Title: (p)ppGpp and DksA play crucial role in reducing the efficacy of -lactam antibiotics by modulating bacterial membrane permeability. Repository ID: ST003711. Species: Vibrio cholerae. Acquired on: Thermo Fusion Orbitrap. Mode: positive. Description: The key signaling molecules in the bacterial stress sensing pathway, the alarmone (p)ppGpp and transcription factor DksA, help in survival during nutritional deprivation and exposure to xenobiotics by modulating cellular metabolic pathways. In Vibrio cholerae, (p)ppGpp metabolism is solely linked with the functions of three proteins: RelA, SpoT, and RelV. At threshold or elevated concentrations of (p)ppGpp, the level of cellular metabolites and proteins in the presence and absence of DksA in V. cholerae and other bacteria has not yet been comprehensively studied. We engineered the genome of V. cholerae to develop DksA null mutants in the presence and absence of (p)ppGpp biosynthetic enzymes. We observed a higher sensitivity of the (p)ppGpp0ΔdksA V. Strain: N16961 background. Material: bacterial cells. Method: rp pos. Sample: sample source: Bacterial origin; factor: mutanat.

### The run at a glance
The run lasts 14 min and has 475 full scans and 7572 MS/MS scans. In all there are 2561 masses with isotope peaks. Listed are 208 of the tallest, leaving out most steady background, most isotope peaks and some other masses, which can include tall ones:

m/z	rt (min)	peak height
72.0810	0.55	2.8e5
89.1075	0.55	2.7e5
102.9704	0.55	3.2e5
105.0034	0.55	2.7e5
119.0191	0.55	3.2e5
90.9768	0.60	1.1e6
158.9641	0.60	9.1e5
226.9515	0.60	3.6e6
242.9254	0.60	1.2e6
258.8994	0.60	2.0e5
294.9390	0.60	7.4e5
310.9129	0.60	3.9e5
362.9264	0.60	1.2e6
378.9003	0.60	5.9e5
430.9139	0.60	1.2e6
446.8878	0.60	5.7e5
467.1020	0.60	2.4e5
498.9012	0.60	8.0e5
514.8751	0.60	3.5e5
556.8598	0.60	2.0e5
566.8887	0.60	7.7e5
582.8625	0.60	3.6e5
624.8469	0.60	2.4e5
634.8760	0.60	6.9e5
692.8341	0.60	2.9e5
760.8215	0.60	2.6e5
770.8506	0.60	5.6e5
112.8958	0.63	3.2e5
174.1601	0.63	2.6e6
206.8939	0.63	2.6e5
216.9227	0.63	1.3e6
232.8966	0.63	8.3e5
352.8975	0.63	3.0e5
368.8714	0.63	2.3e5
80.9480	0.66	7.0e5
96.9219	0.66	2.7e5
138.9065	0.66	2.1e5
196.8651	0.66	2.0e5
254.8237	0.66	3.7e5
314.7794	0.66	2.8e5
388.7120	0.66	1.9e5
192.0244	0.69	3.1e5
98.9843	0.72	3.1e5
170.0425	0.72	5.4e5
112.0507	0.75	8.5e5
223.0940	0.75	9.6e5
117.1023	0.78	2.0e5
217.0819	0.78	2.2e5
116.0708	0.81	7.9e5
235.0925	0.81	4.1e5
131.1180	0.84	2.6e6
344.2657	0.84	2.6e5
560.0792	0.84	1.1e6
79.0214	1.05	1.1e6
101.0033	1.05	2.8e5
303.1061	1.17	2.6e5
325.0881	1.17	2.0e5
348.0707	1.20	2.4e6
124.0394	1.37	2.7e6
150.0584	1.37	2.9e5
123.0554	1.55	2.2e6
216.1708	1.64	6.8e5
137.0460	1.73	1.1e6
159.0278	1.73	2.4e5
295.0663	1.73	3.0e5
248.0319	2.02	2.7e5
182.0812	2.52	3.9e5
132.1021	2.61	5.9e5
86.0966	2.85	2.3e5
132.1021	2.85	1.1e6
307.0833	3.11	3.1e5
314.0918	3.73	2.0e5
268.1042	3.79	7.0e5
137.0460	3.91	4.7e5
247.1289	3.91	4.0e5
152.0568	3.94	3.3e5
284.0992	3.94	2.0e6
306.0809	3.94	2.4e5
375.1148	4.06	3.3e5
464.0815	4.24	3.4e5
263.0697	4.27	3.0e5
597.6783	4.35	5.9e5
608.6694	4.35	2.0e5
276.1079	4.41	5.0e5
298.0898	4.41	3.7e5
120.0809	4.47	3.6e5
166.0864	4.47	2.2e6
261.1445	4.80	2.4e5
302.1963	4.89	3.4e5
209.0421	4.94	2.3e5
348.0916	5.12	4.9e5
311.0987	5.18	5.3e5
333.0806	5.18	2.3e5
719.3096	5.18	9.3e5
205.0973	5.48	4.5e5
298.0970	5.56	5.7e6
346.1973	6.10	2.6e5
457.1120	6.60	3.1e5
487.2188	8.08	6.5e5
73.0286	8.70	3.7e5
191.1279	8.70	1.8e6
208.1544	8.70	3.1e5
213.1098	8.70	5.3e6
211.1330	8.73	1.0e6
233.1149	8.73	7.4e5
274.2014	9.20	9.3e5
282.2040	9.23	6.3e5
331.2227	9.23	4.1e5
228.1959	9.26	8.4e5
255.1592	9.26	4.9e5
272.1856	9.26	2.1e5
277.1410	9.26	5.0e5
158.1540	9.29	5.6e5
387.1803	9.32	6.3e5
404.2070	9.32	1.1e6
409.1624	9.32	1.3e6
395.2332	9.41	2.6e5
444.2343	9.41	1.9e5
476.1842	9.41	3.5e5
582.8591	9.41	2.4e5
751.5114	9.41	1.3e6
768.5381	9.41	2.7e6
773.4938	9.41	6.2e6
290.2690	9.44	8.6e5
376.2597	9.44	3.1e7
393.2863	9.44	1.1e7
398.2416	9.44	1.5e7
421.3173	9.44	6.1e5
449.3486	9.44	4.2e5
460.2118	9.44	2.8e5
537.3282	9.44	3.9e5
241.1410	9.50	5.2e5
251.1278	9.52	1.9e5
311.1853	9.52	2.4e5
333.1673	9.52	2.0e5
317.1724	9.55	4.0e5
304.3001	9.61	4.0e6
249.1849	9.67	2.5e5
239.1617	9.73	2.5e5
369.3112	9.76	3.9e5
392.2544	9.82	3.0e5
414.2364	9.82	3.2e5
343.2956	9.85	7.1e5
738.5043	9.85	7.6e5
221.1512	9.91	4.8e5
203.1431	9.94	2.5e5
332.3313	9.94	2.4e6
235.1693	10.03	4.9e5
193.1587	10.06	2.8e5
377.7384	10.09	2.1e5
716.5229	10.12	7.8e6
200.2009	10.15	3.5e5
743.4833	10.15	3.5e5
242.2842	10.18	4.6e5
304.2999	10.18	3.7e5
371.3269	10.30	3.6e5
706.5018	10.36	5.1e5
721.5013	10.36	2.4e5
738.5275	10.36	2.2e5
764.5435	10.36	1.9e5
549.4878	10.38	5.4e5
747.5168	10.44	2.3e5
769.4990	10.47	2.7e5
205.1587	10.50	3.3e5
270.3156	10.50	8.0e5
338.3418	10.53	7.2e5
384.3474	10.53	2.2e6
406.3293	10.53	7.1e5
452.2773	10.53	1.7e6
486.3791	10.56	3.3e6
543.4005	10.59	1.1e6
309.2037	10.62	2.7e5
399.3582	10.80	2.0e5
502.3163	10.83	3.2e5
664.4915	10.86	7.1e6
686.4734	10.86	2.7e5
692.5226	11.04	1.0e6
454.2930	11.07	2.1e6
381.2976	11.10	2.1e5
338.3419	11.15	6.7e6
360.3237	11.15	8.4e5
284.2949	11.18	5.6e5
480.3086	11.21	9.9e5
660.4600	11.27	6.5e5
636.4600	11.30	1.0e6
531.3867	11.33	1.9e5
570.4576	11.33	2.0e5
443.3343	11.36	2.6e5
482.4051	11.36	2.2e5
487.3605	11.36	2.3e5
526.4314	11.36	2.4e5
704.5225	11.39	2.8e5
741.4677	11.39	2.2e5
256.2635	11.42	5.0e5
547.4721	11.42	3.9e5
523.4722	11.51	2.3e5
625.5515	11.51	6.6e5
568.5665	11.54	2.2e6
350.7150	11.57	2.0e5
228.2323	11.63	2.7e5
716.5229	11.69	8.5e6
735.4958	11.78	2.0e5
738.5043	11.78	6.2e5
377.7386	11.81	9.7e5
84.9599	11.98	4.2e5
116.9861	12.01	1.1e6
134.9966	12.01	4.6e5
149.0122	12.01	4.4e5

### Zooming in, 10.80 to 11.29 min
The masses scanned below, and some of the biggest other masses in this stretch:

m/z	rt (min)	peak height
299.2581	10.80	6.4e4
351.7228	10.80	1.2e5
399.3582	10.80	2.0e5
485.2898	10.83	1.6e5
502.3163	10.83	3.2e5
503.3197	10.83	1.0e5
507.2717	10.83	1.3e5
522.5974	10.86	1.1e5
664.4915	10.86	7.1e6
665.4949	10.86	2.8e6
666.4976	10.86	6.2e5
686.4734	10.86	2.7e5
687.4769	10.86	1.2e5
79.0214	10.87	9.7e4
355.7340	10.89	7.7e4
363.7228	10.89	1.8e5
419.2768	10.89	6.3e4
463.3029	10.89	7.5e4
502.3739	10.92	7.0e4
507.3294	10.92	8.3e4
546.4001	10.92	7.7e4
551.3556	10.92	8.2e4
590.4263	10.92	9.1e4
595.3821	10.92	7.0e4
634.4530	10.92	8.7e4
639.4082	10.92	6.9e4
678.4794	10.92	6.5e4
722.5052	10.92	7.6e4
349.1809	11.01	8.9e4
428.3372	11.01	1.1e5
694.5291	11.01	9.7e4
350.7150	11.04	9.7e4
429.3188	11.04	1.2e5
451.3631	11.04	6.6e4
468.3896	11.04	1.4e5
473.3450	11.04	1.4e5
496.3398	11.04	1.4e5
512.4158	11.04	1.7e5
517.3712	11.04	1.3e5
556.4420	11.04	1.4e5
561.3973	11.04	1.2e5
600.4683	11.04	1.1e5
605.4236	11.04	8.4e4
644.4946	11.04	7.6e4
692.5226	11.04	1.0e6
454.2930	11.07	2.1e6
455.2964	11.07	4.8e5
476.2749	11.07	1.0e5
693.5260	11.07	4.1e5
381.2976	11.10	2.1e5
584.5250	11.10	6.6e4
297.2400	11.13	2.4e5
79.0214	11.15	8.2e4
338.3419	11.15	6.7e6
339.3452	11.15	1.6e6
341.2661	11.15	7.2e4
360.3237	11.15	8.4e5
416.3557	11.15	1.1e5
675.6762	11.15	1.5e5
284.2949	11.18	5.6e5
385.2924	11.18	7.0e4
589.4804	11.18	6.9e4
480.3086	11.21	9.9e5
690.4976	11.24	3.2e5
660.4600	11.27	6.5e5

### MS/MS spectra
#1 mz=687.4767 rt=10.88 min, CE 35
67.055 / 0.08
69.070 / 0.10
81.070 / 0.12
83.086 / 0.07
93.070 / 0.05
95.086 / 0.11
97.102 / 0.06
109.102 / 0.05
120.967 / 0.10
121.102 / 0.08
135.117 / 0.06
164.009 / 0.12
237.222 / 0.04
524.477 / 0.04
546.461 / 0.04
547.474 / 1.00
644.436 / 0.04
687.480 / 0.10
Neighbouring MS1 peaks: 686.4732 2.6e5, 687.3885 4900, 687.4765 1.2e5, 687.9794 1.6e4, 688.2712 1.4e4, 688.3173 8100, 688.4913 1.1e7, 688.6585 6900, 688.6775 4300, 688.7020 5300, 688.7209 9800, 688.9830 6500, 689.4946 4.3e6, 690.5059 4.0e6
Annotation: Probably PE 30:0, C35H70NO8P, as [M+Na]+. The selected precursor is its M+1 isotope peak.

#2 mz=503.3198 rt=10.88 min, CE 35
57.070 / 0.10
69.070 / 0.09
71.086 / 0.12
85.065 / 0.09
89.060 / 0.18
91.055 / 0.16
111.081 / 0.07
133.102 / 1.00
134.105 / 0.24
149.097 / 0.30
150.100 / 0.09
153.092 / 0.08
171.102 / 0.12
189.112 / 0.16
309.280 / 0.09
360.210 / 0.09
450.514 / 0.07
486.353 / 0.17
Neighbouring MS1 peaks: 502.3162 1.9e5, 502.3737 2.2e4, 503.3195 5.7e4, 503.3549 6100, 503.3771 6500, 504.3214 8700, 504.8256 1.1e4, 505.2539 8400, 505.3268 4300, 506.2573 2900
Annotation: [M+NH4]+ of C29H40O6, probably CCCc1ccc(C2OC(C(O)CO)C3OC(c4ccc(CCC)cc4)OC(CCC)C3O2)cc1. The selected precursor is its M+1 isotope peak.

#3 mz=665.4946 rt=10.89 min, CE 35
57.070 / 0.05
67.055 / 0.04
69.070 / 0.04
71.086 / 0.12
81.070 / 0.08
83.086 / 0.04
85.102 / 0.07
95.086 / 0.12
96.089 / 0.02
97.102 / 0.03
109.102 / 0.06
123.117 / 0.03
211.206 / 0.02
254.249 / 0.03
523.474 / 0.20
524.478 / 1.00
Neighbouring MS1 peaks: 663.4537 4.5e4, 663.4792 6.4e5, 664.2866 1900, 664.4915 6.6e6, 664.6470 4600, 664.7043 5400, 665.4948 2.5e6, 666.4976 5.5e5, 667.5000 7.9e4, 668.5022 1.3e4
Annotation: Neutral losses: C2H8NO4P to 524.478. Ion formula C35H71NO8P+; adduct and structure open. The selected precursor is its M+1 isotope peak.

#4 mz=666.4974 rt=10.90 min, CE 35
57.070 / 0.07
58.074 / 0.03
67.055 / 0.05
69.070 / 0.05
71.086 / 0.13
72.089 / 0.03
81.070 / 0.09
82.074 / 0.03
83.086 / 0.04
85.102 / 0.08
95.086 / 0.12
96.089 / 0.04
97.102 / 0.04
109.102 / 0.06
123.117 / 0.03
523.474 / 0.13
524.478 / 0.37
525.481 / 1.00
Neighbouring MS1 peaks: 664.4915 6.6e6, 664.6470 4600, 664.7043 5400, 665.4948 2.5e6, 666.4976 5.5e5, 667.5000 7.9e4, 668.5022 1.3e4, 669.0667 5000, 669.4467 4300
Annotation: Neutral losses: C2H8NO4P to 525.481. Tentative composition C35H71NO8P+. The selected precursor is its M+2 isotope peak.

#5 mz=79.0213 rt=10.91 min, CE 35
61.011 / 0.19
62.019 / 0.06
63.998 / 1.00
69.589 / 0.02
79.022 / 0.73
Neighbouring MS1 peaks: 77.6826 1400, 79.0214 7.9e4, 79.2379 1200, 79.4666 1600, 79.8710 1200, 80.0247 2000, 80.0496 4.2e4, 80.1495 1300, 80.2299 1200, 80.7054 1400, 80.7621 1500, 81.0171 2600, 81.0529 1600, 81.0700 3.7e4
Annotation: Neutral losses: H2O to 61.011. C2H6OS, seen as [M+H]+; assigned to Dimethyl sulfoxide, C[S+](C)[O-].
Candidates for C2H6OS [M+H]+, with the chance of each: Dimethyl sulfoxide, C[S+](C)[O-] 0.90; other 0.10

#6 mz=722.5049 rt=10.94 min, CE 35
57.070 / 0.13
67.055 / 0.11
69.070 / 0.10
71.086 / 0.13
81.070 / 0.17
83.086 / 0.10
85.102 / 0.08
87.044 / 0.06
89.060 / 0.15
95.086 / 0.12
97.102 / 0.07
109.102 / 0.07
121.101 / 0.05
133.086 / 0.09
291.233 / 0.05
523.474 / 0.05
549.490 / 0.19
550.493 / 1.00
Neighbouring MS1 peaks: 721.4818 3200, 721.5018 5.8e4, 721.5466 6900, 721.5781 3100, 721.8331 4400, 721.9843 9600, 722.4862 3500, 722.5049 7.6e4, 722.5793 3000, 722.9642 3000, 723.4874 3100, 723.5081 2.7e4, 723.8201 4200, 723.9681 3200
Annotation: Ion formula C38H74O10P+; adduct and structure open. The selected precursor is its M+1 isotope peak.

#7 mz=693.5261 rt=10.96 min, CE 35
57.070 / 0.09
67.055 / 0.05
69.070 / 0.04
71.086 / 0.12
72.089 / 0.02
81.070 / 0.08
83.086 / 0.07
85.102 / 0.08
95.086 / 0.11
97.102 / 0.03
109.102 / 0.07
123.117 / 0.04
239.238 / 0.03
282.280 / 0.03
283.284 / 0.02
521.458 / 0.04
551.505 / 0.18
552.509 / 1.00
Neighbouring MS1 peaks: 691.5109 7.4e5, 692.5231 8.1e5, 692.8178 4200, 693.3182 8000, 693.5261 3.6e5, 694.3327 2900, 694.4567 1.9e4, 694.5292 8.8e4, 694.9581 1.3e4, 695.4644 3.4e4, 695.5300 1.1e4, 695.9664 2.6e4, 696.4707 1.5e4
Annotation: Neutral losses: C2H8NO4P to 552.509. Ion formula C37H75NO8P+; adduct and structure open. The selected precursor is its M+1 isotope peak.

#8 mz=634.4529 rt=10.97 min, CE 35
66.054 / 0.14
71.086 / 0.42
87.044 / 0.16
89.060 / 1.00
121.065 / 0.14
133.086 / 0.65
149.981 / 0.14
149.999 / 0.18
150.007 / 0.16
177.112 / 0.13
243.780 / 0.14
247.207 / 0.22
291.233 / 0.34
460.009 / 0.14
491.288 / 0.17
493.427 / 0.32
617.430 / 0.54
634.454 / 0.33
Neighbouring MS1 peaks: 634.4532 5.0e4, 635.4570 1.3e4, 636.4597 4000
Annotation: Neutral losses: NH3 to 617.430. [M+NH4]+ of C33H60O10, probably Nonoxynol-9, CCCCCCCCCc1ccc(OCCOCCOCCOCCOCCOCCOCCOCCOCCO)cc1.
Candidates for C33H60O10 [M+NH4]+, with the chance of each: Nonoxynol-9, CCCCCCCCCc1ccc(OCCOCCOCCOCCOCCOCCOCCOCCOCCO)cc1 0.80; CCC(C)CC(C)(CC)c1ccc(OCCOCCOCCOCCOCCOCCOCCOCCOCCO)cc1 0.05; other 0.15

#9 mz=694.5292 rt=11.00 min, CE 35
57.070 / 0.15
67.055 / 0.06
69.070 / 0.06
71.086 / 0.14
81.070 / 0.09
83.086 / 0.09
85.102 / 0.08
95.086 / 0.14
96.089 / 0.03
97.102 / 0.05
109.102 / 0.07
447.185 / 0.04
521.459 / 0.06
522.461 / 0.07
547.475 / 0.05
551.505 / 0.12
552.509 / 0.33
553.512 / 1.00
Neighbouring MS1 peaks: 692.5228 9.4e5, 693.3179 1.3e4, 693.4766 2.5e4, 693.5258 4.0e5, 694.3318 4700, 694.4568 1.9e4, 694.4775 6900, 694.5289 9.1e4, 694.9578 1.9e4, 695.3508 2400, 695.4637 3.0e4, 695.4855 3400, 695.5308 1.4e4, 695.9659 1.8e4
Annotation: Neutral losses: C2H8NO4P to 553.512. Low-mass fragments fit 95.086 C7H11+, 83.086 C6H11+, 81.070 C6H9+, 71.086 C5H11+, 57.070 C4H9+.

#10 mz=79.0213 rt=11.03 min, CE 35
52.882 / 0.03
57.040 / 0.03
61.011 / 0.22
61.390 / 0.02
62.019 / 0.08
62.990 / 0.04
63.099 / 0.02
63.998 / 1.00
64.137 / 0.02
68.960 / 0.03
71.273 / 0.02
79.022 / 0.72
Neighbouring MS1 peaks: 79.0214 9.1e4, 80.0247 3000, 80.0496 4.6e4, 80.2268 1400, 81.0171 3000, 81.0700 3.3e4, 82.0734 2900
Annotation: Neutral losses: H2O to 61.011. C2H6OS, seen as [M+H]+; assigned to Dimethyl sulfoxide, C[S+](C)[O-].
Candidates for C2H6OS [M+H]+, with the chance of each: Dimethyl sulfoxide, C[S+](C)[O-] 0.91; other 0.09

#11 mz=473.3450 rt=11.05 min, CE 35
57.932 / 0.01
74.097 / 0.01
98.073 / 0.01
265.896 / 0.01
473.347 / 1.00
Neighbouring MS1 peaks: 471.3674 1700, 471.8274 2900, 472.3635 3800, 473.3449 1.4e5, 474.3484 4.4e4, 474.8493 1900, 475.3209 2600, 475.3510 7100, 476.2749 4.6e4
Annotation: Ion formula C24H50NaO7+; adduct and structure open. This ion alone may not settle the call.

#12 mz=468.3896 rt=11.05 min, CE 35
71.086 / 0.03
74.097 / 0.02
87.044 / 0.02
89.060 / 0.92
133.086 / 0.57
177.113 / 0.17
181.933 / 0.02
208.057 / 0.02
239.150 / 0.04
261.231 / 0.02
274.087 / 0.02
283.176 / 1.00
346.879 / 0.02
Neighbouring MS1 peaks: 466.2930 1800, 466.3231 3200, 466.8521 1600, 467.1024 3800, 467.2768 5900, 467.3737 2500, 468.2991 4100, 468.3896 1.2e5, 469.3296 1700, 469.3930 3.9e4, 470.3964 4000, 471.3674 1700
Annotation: Comes out with scan 11, and the two masses fit one molecule, C24H50O7, as [M+Na]+ there and [M+NH4]+ here. The ion is then C24H54NO7+.
Candidates for C24H50O7 [M+NH4]+, with the chance of each: Hexaethylene glycol monododecyl ether, CCCCCCCCCCCCOCCOCCOCCOCCOCCOCCO 0.15; CCCCCCCCCCC(C)OCCOCCOCCOCCOCCOCCO (in silico) 0.05; CCCCCCCC(CCCC)OCCOCCOCCOCCOCCOCCO 0.04; other 0.76

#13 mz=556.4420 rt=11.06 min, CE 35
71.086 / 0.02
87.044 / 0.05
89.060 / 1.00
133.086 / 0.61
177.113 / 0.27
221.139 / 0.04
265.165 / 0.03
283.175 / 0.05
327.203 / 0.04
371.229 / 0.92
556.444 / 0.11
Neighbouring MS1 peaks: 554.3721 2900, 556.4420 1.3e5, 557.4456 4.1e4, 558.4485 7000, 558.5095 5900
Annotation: [M+NH4]+ of C28H58O9; probably Octaethylene glycol monododecyl ether, CCCCCCCCCCCCOCCOCCOCCOCCOCCOCCOCCOCCO or a near isomer. Class: Organooxygen compounds.

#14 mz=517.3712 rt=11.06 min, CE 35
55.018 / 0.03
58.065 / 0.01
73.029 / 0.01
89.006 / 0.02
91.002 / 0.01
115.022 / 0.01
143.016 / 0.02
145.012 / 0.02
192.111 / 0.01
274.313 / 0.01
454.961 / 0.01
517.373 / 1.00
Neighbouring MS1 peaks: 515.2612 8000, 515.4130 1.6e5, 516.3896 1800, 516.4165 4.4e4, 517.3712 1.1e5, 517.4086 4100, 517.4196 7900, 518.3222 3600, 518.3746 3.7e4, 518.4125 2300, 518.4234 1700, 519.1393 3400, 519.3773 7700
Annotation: Ion formula C26H54NaO8+; adduct and structure open. This ion alone may not settle the call.

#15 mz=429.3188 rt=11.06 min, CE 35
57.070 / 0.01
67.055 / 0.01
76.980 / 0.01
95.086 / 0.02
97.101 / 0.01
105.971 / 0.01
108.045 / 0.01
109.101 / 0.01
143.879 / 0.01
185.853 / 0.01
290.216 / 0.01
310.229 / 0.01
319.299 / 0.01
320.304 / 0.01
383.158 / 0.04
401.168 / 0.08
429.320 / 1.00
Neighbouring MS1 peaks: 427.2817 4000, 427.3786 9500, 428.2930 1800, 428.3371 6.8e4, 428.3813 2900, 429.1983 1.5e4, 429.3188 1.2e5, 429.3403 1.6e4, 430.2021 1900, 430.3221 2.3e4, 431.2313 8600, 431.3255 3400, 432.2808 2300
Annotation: Ion formula C22H46NaO6+; adduct and structure open. This ion alone may not settle the call.

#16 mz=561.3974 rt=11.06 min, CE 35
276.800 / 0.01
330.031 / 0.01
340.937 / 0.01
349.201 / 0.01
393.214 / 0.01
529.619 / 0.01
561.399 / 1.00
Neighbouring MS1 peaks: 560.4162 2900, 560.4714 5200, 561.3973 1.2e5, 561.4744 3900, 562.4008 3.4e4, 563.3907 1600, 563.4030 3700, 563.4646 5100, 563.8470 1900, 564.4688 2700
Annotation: Appears at about the same time as scan 13, and together they fit one molecule, C28H58O9, as [M+NH4]+ there and [M+Na]+ here. So this ion is probably C28H58NaO9+.

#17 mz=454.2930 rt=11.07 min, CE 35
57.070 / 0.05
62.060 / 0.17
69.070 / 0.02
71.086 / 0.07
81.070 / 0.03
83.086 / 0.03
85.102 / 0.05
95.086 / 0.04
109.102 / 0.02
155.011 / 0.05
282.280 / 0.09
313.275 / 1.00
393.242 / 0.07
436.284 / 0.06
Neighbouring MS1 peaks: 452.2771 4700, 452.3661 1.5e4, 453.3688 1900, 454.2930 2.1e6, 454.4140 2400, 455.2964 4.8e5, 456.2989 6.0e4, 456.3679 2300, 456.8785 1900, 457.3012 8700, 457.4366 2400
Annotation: Lipid: LPE 16:0 (C21H44NO7P, [M+H]+).

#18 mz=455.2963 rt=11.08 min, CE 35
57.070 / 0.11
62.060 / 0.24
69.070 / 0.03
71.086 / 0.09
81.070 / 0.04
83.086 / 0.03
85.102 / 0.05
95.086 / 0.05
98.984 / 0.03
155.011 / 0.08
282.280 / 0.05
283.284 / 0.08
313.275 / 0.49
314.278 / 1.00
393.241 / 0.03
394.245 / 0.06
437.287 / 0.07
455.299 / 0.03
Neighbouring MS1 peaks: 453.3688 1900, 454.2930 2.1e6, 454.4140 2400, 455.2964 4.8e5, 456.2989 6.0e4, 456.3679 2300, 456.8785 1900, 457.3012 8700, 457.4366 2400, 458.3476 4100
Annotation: Neutral losses: C2H8NO4P to 314.278. Ion formula C21H45NO7P+; adduct and structure open. The selected precursor is its M+1 isotope peak.

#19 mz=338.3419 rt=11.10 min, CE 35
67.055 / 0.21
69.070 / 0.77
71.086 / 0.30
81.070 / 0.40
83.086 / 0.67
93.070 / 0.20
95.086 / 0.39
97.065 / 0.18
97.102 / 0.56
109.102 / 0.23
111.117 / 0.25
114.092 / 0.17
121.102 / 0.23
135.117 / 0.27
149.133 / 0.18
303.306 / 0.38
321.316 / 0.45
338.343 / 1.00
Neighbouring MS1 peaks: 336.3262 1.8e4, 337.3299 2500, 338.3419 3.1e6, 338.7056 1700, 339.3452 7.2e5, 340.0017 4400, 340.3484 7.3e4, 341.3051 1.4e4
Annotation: Neutral losses: NH3 to 321.316, H2O + NH3 to 303.306. Likely formula C22H43NO ([M+H]+, ion C22H44NO+).

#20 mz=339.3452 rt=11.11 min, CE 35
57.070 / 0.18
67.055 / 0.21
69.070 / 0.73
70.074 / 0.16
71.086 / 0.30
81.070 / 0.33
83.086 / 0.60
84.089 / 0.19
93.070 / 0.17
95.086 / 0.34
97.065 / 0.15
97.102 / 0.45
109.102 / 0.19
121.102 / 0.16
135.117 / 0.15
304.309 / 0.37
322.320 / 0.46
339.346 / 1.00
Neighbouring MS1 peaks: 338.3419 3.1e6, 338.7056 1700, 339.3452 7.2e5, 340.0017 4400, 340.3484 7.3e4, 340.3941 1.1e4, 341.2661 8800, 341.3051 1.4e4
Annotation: Neutral losses: NH3 to 322.320, H2O + NH3 to 304.309. A weak lead: FA 22:1 amide, C22H43NO, [M+H]+. The selected precursor is its M+1 isotope peak.

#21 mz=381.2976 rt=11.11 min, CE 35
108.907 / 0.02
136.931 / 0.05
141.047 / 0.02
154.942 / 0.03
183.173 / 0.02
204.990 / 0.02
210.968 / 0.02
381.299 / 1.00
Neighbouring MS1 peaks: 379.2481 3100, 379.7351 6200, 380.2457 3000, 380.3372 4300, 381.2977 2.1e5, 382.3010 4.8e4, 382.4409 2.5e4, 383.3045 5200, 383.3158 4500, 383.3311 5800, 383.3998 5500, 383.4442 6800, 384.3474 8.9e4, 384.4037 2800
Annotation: Ion formula C21H42NaO4+; adduct and structure open. This ion alone may not settle the call.

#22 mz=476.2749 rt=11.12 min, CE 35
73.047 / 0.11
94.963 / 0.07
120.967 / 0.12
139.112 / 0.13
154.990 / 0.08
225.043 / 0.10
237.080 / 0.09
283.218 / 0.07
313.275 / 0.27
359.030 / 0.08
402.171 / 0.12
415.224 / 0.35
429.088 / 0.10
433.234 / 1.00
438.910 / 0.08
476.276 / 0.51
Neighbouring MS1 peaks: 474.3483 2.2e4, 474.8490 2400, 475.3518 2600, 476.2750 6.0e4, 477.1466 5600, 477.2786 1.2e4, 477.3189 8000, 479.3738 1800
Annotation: Comes out with scan 17, and together they fit one molecule, C21H44NO7P, as [M+H]+ there and [M+Na]+ here. Probably LPE 16:0, C21H44NO7P, as [M+Na]+.

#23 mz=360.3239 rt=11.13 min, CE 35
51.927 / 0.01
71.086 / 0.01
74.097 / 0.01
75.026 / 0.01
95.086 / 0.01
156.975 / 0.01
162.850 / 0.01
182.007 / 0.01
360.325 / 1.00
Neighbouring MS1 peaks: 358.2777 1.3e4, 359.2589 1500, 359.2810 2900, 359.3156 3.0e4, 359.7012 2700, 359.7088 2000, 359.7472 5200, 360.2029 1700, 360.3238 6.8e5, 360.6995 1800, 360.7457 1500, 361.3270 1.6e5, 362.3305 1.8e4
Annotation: Elutes with scan 19, and together they fit one molecule, C22H43NO, as [M+H]+ there and [M+Na]+ here. So this ion is probably C22H43NNaO+.

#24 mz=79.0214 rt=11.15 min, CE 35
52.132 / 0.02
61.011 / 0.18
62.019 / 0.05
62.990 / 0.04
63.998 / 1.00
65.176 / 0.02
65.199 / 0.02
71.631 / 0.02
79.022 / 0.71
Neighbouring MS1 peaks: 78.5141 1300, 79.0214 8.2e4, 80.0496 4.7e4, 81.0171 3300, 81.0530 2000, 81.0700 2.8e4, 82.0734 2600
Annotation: Neutral losses: H2O to 61.011. C2H6OS, seen as [M+H]+; assigned to Dimethyl sulfoxide, C[S+](C)[O-].
Candidates for C2H6OS [M+H]+, with the chance of each: Dimethyl sulfoxide, C[S+](C)[O-] 0.90; other 0.10

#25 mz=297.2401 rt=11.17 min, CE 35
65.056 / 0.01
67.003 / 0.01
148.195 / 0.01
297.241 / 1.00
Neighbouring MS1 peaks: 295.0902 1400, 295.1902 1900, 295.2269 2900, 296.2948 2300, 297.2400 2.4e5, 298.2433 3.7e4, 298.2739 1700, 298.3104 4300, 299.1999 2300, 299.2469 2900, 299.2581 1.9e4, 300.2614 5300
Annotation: Ion formula C16H34NaO3+; adduct and structure open. This ion alone may not settle the call.

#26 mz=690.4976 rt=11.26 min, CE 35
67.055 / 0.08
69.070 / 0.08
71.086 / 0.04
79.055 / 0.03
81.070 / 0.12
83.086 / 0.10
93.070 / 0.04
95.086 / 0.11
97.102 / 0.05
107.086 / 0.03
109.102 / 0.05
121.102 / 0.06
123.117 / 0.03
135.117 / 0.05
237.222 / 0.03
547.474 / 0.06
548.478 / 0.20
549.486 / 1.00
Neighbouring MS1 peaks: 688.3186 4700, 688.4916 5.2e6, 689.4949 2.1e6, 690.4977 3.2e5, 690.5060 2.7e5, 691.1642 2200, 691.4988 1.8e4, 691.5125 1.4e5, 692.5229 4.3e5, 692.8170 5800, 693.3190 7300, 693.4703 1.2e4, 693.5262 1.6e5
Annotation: Low-mass fragments fit 95.086 C7H11+, 83.086 C6H11+, 81.070 C6H9+, 69.070 C5H9+, 67.055 C5H7+.

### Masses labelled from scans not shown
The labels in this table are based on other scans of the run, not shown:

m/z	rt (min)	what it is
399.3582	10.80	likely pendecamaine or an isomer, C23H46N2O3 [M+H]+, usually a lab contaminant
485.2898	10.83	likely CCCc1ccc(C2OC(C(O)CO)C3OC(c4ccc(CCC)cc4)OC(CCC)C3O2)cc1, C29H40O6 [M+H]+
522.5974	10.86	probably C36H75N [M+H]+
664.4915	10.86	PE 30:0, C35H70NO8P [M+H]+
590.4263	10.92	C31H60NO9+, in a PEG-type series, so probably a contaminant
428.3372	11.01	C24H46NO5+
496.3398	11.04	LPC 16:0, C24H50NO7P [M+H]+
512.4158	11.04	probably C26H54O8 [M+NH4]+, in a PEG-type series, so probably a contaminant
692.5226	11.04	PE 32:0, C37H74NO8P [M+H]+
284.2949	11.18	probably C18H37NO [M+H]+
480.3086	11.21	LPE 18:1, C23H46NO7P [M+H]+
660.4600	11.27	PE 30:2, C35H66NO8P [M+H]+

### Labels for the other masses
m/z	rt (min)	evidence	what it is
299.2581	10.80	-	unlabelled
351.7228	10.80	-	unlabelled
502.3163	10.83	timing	probably [M+NH4]+ of the molecule that gives 485.2898 (C29H40O6)
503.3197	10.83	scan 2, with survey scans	probably an isotope peak of 502.3163
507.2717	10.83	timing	probably [M+Na]+ of the molecule that gives 485.2898 (C29H40O6)
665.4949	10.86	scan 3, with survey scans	probably an isotope peak of 664.4915
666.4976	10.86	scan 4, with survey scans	probably an isotope peak of 664.4915
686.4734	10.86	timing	probably [M+Na]+ of the molecule that gives 664.4915 (PE 30:0)
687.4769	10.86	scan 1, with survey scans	probably an isotope peak of 686.4734
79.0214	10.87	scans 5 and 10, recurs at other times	Dimethyl sulfoxide, C2H6OS [M+H]+, usually a lab contaminant (perhaps background, or a peak's tail)
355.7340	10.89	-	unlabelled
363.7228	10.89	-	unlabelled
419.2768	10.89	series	likely a PEG-type polymer or detergent, one of a series 44.026 Da apart in neutral mass
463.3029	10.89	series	likely a PEG-type polymer or detergent, one of a series 44.026 Da apart in neutral mass
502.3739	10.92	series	likely a PEG-type polymer or detergent, one of a series 44.026 Da apart in neutral mass
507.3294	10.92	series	likely a PEG-type polymer or detergent, one of a series 44.026 Da apart in neutral mass
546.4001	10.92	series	likely a PEG-type polymer or detergent, one of a series 44.026 Da apart in neutral mass
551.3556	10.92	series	likely a PEG-type polymer or detergent, one of a series 44.026 Da apart in neutral mass
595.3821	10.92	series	likely a PEG-type polymer or detergent, one of a series 44.026 Da apart in neutral mass
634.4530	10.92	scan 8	likely Nonoxynol-9, C33H60O10 [M+NH4]+, usually a lab contaminant
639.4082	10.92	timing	probably [M+Na]+ of the molecule that gives 634.4530 (likely Nonoxynol-9), usually a lab contaminant
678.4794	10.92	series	likely a PEG-type polymer or detergent, one of a series 44.026 Da apart in neutral mass
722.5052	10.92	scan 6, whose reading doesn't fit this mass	unlabelled
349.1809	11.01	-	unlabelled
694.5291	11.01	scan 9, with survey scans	probably an isotope peak of 692.5226
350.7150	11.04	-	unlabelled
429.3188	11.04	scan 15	probably C22H46NaO6+, in a PEG-type series, so probably a contaminant
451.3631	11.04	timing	probably [M+H]+ of the molecule that gives 468.3896 (C24H50O7), in a PEG-type series, so probably a contaminant
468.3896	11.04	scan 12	probably C24H50O7 [M+NH4]+, in a PEG-type series, so probably a contaminant
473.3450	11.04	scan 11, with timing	probably [M+Na]+ of the molecule that gives 468.3896 (C24H50O7), in a PEG-type series, so probably a contaminant
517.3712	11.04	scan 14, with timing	probably [M+Na]+ of the molecule that gives 512.4158 (C26H54O8), in a PEG-type series, so probably a contaminant
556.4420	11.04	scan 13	likely Octaethylene glycol monododecyl ether or an isomer, C28H58O9 [M+NH4]+, usually a lab contaminant
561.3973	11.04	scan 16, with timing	probably [M+Na]+ of the molecule that gives 556.4420 (likely Octaethylene glycol monododecyl ether or an isomer), usually a lab contaminant
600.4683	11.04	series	likely a PEG-type polymer or detergent, one of a series 44.026 Da apart in neutral mass
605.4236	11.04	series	likely a PEG-type polymer or detergent, one of a series 44.026 Da apart in neutral mass
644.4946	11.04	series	likely a PEG-type polymer or detergent, one of a series 44.026 Da apart in neutral mass
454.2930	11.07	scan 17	LPE 16:0, C21H44NO7P [M+H]+
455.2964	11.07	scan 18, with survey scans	probably an isotope peak of 454.2930
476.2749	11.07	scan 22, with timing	probably [M+Na]+ of the molecule that gives 454.2930 (LPE 16:0)
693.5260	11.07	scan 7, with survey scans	probably an isotope peak of 692.5226
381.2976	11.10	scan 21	probably C21H42NaO4+
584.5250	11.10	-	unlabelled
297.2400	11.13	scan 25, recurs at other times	probably C16H34NaO3+ (perhaps background, or a peak's tail)
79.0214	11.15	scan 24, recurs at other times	Dimethyl sulfoxide, C2H6OS [M+H]+, usually a lab contaminant (perhaps background, or a peak's tail)
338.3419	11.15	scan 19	probably C22H43NO [M+H]+
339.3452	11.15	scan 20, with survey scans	probably an isotope peak of 338.3419
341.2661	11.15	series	likely a PEG-type polymer or detergent, one of a series 44.026 Da apart in neutral mass
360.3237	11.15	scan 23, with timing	probably [M+Na]+ of the molecule that gives 338.3419 (C22H43NO)
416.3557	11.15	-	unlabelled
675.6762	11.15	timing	probably [2M+H]+ of the molecule that gives 338.3419 (C22H43NO)
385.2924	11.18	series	likely a PEG-type polymer or detergent, one of a series 44.026 Da apart in neutral mass
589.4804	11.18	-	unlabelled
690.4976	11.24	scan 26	unlabelled

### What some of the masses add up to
- At 10.83 min, 3 masses probably come from one molecule, likely CCCc1ccc(C2OC(C(O)CO)C3OC(c4ccc(CCC)cc4)OC(CCC)C3O2)cc1 (C29H40O6): 485.2898 [M+H]+, 507.2717 [M+Na]+ and 502.3163 [M+NH4]+.
- At 10.86 min, 2 masses probably come from one molecule, PE 30:0 (C35H70NO8P): 664.4915 [M+H]+ and 686.4734 [M+Na]+.
- At 10.92 min, 2 masses probably come from one molecule, likely Nonoxynol-9 (C33H60O10), usually a lab contaminant: 634.4530 [M+NH4]+ and 639.4082 [M+Na]+.
- At 11.04 min, 2 masses probably come from one molecule, likely Octaethylene glycol monododecyl ether or an isomer (C28H58O9), usually a lab contaminant: 556.4420 [M+NH4]+ and 561.3973 [M+Na]+.
- At 11.04 min, 3 masses probably come from one molecule, C24H50O7, in a PEG-type series, so probably a contaminant: 468.3896 [M+NH4]+, 451.3631 [M+H]+ and 473.3450 [M+Na]+.
- At 11.04 min, 2 masses probably come from one molecule, C26H54O8, in a PEG-type series, so probably a contaminant: 512.4158 [M+NH4]+ and 517.3712 [M+Na]+.
- At 11.07 min, 2 masses probably come from one molecule, LPE 16:0 (C21H44NO7P): 454.2930 [M+H]+ and 476.2749 [M+Na]+.
- At 11.15 min, 3 masses probably come from one molecule, C22H43NO: 338.3419 [M+H]+, 360.3237 [M+Na]+ and 675.6762 [2M+H]+.